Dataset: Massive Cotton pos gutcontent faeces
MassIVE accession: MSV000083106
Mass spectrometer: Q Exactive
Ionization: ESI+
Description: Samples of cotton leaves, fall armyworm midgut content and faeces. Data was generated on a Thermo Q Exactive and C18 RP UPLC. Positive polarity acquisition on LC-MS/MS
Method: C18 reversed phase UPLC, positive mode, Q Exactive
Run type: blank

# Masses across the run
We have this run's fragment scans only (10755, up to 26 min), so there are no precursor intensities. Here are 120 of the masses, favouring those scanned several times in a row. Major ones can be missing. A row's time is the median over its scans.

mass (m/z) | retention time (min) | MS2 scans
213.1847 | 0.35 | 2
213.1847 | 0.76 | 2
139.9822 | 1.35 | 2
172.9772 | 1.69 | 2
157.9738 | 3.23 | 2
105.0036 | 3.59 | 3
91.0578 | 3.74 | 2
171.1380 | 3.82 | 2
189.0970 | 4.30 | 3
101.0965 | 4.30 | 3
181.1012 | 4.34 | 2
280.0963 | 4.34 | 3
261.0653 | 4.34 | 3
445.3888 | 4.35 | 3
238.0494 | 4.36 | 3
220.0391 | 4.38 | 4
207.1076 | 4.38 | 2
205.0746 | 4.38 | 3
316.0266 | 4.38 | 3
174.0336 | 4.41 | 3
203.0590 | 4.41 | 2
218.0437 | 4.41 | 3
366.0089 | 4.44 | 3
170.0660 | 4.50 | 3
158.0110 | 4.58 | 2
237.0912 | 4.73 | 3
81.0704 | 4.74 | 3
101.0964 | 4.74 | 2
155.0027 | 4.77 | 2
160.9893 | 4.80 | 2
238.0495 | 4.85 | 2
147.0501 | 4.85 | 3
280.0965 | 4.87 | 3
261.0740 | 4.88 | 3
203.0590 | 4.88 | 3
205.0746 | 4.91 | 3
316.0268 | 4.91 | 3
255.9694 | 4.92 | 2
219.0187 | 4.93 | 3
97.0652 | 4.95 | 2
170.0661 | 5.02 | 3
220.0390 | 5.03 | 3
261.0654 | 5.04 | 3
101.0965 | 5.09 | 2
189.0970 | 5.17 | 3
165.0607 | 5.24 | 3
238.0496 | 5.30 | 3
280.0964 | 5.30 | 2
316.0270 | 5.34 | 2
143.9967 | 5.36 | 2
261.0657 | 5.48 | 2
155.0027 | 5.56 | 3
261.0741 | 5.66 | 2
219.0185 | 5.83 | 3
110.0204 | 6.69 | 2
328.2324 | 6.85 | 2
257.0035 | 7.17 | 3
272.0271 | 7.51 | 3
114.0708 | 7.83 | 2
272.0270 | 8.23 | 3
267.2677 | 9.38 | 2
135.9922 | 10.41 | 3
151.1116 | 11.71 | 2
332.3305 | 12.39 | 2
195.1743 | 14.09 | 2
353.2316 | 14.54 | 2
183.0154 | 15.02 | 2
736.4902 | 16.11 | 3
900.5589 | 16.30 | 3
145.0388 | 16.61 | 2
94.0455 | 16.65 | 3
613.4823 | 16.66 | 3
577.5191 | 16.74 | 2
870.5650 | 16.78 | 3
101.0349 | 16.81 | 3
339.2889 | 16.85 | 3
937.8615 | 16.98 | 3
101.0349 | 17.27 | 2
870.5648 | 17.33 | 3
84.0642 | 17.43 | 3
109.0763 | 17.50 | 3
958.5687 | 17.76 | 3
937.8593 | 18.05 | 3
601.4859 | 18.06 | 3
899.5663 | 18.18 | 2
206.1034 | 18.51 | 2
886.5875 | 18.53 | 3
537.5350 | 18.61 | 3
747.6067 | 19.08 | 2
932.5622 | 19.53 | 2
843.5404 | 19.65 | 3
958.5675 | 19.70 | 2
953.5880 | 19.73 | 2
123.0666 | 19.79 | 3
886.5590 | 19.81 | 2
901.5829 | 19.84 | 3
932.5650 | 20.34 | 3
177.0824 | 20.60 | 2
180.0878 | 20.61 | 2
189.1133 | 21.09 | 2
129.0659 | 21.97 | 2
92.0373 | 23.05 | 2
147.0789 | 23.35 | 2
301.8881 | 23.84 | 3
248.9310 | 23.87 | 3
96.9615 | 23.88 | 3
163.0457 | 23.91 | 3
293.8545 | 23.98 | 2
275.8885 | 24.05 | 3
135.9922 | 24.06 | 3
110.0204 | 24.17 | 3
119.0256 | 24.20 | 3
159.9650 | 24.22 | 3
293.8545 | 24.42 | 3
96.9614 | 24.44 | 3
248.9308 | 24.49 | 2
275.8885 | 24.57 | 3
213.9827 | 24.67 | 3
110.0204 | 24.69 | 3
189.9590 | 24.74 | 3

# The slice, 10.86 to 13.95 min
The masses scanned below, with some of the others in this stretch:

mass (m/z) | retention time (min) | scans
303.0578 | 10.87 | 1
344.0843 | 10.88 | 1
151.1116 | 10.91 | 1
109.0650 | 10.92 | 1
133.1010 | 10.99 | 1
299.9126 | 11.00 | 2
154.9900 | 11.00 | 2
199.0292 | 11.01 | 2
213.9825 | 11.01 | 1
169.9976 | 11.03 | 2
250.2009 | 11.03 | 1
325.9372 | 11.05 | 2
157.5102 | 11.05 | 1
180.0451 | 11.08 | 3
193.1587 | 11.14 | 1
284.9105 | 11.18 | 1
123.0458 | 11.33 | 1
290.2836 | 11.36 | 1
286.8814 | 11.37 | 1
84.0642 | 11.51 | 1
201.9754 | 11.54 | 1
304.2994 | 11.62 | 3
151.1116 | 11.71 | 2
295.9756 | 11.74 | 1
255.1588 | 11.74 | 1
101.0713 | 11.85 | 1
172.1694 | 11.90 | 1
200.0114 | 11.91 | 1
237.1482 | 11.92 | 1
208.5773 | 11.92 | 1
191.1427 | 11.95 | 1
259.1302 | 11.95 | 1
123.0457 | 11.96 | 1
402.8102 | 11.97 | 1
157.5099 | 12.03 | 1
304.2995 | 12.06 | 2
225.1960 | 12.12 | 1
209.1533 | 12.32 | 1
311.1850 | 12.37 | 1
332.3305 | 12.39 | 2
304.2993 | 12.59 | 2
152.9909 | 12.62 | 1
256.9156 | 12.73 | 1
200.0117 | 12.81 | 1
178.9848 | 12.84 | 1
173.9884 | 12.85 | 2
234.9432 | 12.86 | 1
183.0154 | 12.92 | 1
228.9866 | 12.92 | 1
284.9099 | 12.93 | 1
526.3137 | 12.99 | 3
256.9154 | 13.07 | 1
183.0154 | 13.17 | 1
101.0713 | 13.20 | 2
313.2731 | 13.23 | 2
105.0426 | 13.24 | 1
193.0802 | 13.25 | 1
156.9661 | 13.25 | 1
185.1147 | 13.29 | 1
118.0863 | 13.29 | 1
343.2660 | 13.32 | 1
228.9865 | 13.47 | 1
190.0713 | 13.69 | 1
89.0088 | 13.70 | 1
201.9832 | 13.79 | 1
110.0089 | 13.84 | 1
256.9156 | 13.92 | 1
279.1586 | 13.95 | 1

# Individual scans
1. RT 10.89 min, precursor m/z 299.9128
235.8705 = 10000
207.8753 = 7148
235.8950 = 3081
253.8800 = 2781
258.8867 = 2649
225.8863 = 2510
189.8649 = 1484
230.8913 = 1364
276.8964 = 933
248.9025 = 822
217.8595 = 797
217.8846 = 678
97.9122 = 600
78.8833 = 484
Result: Likely inorganic or metal-containing ion. Confidence 0.80.

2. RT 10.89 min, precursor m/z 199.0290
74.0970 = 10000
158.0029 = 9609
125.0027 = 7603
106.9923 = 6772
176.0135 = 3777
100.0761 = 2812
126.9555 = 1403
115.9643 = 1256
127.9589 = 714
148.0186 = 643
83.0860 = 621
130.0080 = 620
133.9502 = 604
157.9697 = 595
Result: No formula scored well. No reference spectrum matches.

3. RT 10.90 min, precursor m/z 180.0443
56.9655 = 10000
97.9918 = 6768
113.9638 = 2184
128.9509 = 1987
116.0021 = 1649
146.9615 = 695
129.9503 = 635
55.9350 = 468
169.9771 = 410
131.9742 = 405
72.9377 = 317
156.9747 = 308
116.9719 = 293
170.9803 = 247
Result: Likely calcium adduct ion: CaC6H10N3O+. Confidence 0.94.

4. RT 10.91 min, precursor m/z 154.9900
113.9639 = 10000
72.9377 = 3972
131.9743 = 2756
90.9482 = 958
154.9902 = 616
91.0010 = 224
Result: Likely inorganic or metal-containing ion. Confidence 0.80.

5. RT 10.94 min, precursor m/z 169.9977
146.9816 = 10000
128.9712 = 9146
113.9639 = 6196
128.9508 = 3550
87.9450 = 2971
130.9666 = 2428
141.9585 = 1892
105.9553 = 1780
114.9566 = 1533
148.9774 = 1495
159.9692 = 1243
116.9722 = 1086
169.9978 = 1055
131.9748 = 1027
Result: Likely inorganic or metal-containing ion. Confidence 0.80.

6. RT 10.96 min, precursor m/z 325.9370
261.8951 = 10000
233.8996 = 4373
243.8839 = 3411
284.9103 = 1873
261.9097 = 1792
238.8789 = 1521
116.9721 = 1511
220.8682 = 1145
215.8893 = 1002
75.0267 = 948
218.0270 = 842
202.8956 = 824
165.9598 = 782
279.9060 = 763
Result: Likely inorganic or metal-containing ion. Confidence 0.80.

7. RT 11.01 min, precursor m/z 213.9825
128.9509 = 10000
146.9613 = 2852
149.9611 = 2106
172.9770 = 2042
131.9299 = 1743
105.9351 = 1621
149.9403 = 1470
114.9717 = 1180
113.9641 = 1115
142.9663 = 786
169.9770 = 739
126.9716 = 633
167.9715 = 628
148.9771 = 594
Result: Likely inorganic or metal-containing ion. Confidence 0.80.

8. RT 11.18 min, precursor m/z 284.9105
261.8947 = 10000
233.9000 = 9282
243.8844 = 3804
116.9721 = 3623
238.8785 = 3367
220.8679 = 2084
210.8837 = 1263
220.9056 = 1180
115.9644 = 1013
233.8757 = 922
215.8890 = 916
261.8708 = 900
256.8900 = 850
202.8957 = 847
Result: Likely inorganic or metal-containing ion. Confidence 0.80.

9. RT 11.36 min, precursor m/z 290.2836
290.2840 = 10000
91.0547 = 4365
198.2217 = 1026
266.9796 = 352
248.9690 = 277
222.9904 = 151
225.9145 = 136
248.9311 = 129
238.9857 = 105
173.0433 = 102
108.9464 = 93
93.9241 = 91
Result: The ion is C20H36N+. This scan alone may not settle the call. Confidence 0.92.

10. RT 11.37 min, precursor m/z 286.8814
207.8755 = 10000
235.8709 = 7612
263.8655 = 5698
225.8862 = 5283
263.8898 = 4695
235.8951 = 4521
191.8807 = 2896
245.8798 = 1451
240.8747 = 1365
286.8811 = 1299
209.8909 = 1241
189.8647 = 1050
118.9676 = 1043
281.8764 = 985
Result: Likely inorganic or metal-containing ion. Confidence 0.80.

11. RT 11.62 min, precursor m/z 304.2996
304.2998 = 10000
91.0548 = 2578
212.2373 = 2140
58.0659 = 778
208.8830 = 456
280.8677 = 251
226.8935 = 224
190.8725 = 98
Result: Fragments: 212.2373 C14H30N+, 91.0548 C7H7+. Benzododecinium, CCCCCCCCCCCC[N+](C)(C)Cc1ccccc1 or a close isomer (C21H38N, [M]+). Confidence 0.95. Likely class: Benzene and substituted derivatives.

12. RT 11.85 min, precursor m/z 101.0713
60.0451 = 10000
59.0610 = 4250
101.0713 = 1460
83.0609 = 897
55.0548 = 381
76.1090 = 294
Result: Peaks explained: 83.0609 C4H7N2+, 60.0451 C2H6NO+, 59.0610 C2H7N2+. The ion is C4H9N2O+. Confidence 0.95.

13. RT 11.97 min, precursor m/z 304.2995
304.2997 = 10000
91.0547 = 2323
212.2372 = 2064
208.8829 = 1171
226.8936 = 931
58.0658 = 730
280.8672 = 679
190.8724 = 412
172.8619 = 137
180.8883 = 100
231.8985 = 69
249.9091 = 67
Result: Fragment formulas: 212.2372 C14H30N+, 91.0547 C7H7+, 58.0658 C3H8N+. Benzododecinium, CCCCCCCCCCCC[N+](C)(C)Cc1ccccc1 or a close isomer (C21H38N, [M]+). Confidence 0.99. Likely class: Benzene and substituted derivatives.

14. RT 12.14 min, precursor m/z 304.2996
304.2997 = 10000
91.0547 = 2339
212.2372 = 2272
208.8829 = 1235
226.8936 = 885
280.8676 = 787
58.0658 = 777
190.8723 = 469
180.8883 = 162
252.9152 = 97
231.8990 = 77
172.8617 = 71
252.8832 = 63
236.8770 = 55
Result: Fragments: 212.2372 C14H30N+, 91.0547 C7H7+, 58.0658 C3H8N+. Benzododecinium, CCCCCCCCCCCC[N+](C)(C)Cc1ccccc1 or a close isomer (C21H38N, [M]+). Confidence 0.99. Likely class: Benzene and substituted derivatives.

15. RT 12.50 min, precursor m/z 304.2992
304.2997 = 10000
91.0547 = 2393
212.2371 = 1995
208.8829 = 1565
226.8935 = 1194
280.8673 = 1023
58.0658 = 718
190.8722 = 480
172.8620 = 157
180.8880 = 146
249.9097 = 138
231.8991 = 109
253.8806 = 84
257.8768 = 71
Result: Fragment formulas: 212.2371 C14H30N+, 91.0547 C7H7+, 58.0658 C3H8N+. Benzododecinium, CCCCCCCCCCCC[N+](C)(C)Cc1ccccc1 or a close isomer (C21H38N, [M]+). Confidence 0.99. Likely class: Benzene and substituted derivatives.

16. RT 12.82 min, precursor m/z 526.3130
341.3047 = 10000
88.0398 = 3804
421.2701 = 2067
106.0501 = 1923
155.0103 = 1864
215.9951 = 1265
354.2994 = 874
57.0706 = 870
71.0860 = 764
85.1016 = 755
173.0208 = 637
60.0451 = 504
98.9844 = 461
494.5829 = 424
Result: Peaks explained: 155.0103 C3H8O5P+, 106.0501 C3H8NO3+, 88.0398 C3H6NO2+. The ion is C24H49NO9P+.

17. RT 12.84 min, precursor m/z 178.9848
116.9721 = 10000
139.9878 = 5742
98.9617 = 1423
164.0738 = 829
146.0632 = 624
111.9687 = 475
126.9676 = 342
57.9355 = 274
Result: Likely inorganic or metal-containing ion. Confidence 0.80.

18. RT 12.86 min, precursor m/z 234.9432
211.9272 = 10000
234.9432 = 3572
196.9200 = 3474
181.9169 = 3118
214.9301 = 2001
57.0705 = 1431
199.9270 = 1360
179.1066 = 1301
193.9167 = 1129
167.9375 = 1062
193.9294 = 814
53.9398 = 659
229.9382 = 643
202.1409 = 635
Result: Likely inorganic or metal-containing ion. Confidence 0.80.

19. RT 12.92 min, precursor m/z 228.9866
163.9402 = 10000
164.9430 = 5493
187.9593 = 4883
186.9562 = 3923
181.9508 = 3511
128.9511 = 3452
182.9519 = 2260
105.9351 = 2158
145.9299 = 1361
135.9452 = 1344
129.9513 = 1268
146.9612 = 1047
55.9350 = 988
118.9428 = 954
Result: Likely inorganic or metal-containing ion. Confidence 0.80.

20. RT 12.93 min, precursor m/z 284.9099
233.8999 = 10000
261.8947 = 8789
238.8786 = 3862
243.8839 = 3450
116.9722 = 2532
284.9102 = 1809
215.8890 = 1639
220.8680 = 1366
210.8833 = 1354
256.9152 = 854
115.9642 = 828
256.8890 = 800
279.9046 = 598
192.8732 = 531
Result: Likely inorganic or metal-containing ion. Confidence 0.80.

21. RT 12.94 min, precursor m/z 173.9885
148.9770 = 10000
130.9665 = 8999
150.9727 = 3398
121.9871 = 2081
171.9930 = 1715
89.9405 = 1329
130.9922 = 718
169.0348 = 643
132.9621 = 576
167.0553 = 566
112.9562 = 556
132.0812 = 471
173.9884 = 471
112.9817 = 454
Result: Likely inorganic or metal-containing ion. Confidence 0.80.

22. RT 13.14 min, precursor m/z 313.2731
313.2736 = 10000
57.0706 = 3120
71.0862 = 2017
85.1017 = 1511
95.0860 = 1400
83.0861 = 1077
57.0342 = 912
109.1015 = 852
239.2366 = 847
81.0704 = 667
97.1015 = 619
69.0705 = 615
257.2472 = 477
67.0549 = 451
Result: Assigned product ions: 95.0860 C7H11+, 85.1017 C6H13+, 83.0861 C6H11+, 71.0862 C5H11+, 57.0706 C4H9+, 57.0342 C3H5O+. Likely the lipid MG 16:0 (C19H38O4, [M+H-H2O]+). Confidence 0.82.

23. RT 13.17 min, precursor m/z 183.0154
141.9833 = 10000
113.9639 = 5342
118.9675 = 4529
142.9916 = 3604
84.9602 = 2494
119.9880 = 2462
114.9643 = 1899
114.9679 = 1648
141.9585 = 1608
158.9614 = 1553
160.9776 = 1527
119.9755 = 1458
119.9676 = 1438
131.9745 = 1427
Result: Likely inorganic or metal-containing ion. Confidence 0.80.

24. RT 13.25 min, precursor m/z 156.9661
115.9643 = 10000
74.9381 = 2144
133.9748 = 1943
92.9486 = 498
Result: Likely inorganic or metal-containing ion. Confidence 0.80.

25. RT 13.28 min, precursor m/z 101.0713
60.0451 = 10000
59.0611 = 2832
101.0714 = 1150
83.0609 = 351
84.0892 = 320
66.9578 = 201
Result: Losses from the precursor: C2H2O to 59.0611. Assigned ions: 60.0451 C2H6NO+, 59.0611 C2H7N2+. Tentative composition C4H9N2O+. Confidence 0.52.

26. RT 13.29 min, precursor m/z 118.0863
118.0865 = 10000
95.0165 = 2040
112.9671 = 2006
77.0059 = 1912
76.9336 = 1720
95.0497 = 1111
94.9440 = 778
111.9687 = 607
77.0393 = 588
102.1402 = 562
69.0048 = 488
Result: Tentative composition C5H12NO2+.

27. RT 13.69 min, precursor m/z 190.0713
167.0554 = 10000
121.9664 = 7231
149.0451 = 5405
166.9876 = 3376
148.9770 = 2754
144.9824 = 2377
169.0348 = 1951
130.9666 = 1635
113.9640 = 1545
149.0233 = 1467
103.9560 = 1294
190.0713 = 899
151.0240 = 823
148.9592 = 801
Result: Likely magnesium adduct ion: MgC9H12NO2+. Confidence 0.96.

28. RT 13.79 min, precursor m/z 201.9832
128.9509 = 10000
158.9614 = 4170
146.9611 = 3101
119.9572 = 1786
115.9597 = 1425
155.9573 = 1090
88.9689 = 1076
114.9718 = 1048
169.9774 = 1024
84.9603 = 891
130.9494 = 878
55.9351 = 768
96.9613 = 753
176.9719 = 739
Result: Likely inorganic or metal-containing ion. Confidence 0.80.

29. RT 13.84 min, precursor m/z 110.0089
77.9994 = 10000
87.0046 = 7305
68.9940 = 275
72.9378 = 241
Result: Likely magnesium adduct ion: MgC3H4NO2+. Confidence 0.76.

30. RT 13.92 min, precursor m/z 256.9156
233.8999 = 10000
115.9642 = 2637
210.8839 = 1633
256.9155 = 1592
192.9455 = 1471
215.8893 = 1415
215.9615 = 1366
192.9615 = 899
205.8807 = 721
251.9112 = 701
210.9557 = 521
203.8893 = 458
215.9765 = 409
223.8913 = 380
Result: Likely inorganic or metal-containing ion. Confidence 0.80.

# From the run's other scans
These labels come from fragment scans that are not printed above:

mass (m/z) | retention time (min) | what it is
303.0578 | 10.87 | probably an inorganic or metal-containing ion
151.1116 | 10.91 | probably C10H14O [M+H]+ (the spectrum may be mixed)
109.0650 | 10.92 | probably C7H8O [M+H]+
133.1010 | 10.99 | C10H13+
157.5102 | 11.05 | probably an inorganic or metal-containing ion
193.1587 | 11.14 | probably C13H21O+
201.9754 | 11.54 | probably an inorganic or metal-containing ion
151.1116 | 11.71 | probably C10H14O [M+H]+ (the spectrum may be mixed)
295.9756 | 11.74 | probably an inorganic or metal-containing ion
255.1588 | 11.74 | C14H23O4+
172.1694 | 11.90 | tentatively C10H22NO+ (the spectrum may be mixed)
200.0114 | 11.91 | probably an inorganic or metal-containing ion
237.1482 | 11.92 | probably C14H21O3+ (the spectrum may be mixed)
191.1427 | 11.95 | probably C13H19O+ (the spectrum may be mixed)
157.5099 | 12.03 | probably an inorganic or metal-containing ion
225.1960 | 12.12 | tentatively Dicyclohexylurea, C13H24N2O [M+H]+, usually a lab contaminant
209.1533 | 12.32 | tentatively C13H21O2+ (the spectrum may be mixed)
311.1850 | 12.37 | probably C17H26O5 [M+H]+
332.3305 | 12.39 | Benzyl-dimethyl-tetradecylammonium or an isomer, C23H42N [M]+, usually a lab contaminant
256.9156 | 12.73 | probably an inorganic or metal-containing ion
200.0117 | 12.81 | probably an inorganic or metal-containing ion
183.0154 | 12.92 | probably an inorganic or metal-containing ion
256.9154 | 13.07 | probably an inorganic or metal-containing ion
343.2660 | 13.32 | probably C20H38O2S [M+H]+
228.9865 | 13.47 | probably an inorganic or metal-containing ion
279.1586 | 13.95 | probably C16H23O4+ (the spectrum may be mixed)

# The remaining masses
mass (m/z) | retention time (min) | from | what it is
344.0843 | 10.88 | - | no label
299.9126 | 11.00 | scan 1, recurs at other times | probably an inorganic or metal-containing ion (perhaps background, or a peak's tail)
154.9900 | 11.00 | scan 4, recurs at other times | probably an inorganic or metal-containing ion (perhaps background, or a peak's tail)
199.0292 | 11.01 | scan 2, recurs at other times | no label (perhaps background, or a peak's tail)
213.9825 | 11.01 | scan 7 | probably an inorganic or metal-containing ion
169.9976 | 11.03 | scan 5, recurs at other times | probably an inorganic or metal-containing ion (perhaps background, or a peak's tail)
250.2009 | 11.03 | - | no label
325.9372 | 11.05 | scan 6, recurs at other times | probably an inorganic or metal-containing ion (perhaps background, or a peak's tail)
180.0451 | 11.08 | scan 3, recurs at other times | probably a calcium adduct ion (perhaps background, or a peak's tail)
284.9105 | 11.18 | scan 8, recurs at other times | probably an inorganic or metal-containing ion (perhaps background, or a peak's tail)
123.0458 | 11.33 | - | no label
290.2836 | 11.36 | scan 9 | probably C20H36N+
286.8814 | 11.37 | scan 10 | probably an inorganic or metal-containing ion
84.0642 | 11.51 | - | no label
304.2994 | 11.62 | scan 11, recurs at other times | Benzododecinium or an isomer, C21H38N [M]+, usually a lab contaminant (perhaps background, or a peak's tail)
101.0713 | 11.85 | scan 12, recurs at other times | C4H9N2O+ (perhaps background, or a peak's tail)
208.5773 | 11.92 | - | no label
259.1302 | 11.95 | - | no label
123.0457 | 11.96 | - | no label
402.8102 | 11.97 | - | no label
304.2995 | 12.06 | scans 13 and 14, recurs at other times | Benzododecinium or an isomer, C21H38N [M]+, usually a lab contaminant (perhaps background, or a peak's tail)
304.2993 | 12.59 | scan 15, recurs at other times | Benzododecinium or an isomer, C21H38N [M]+, usually a lab contaminant (perhaps background, or a peak's tail)
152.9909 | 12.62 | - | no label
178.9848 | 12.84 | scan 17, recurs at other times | probably an inorganic or metal-containing ion (perhaps background, or a peak's tail)
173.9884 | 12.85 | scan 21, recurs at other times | probably an inorganic or metal-containing ion (perhaps background, or a peak's tail)
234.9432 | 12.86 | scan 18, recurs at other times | probably an inorganic or metal-containing ion (perhaps background, or a peak's tail)
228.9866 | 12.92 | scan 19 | probably an inorganic or metal-containing ion
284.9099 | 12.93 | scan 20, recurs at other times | probably an inorganic or metal-containing ion (perhaps background, or a peak's tail)
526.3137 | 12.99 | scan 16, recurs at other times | probably C24H49NO9P+ (perhaps background, or a peak's tail)
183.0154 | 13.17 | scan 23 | probably an inorganic or metal-containing ion
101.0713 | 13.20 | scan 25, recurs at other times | tentatively C4H9N2O+ (perhaps background, or a peak's tail)
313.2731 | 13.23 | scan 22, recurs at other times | likely MG 16:0, C19H38O4 [M+H-H2O]+ (perhaps background, or a peak's tail)
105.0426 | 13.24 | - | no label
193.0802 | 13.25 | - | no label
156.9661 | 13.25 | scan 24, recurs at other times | probably an inorganic or metal-containing ion (perhaps background, or a peak's tail)
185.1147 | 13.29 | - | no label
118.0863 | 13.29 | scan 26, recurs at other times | tentatively C5H12NO2+ (perhaps background, or a peak's tail)
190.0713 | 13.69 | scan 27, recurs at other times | probably a magnesium adduct ion (perhaps background, or a peak's tail)
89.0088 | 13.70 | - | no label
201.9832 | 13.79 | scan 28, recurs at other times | probably an inorganic or metal-containing ion (perhaps background, or a peak's tail)
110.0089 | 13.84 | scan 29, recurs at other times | probably a magnesium adduct ion (perhaps background, or a peak's tail)
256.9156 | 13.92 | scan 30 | probably an inorganic or metal-containing ion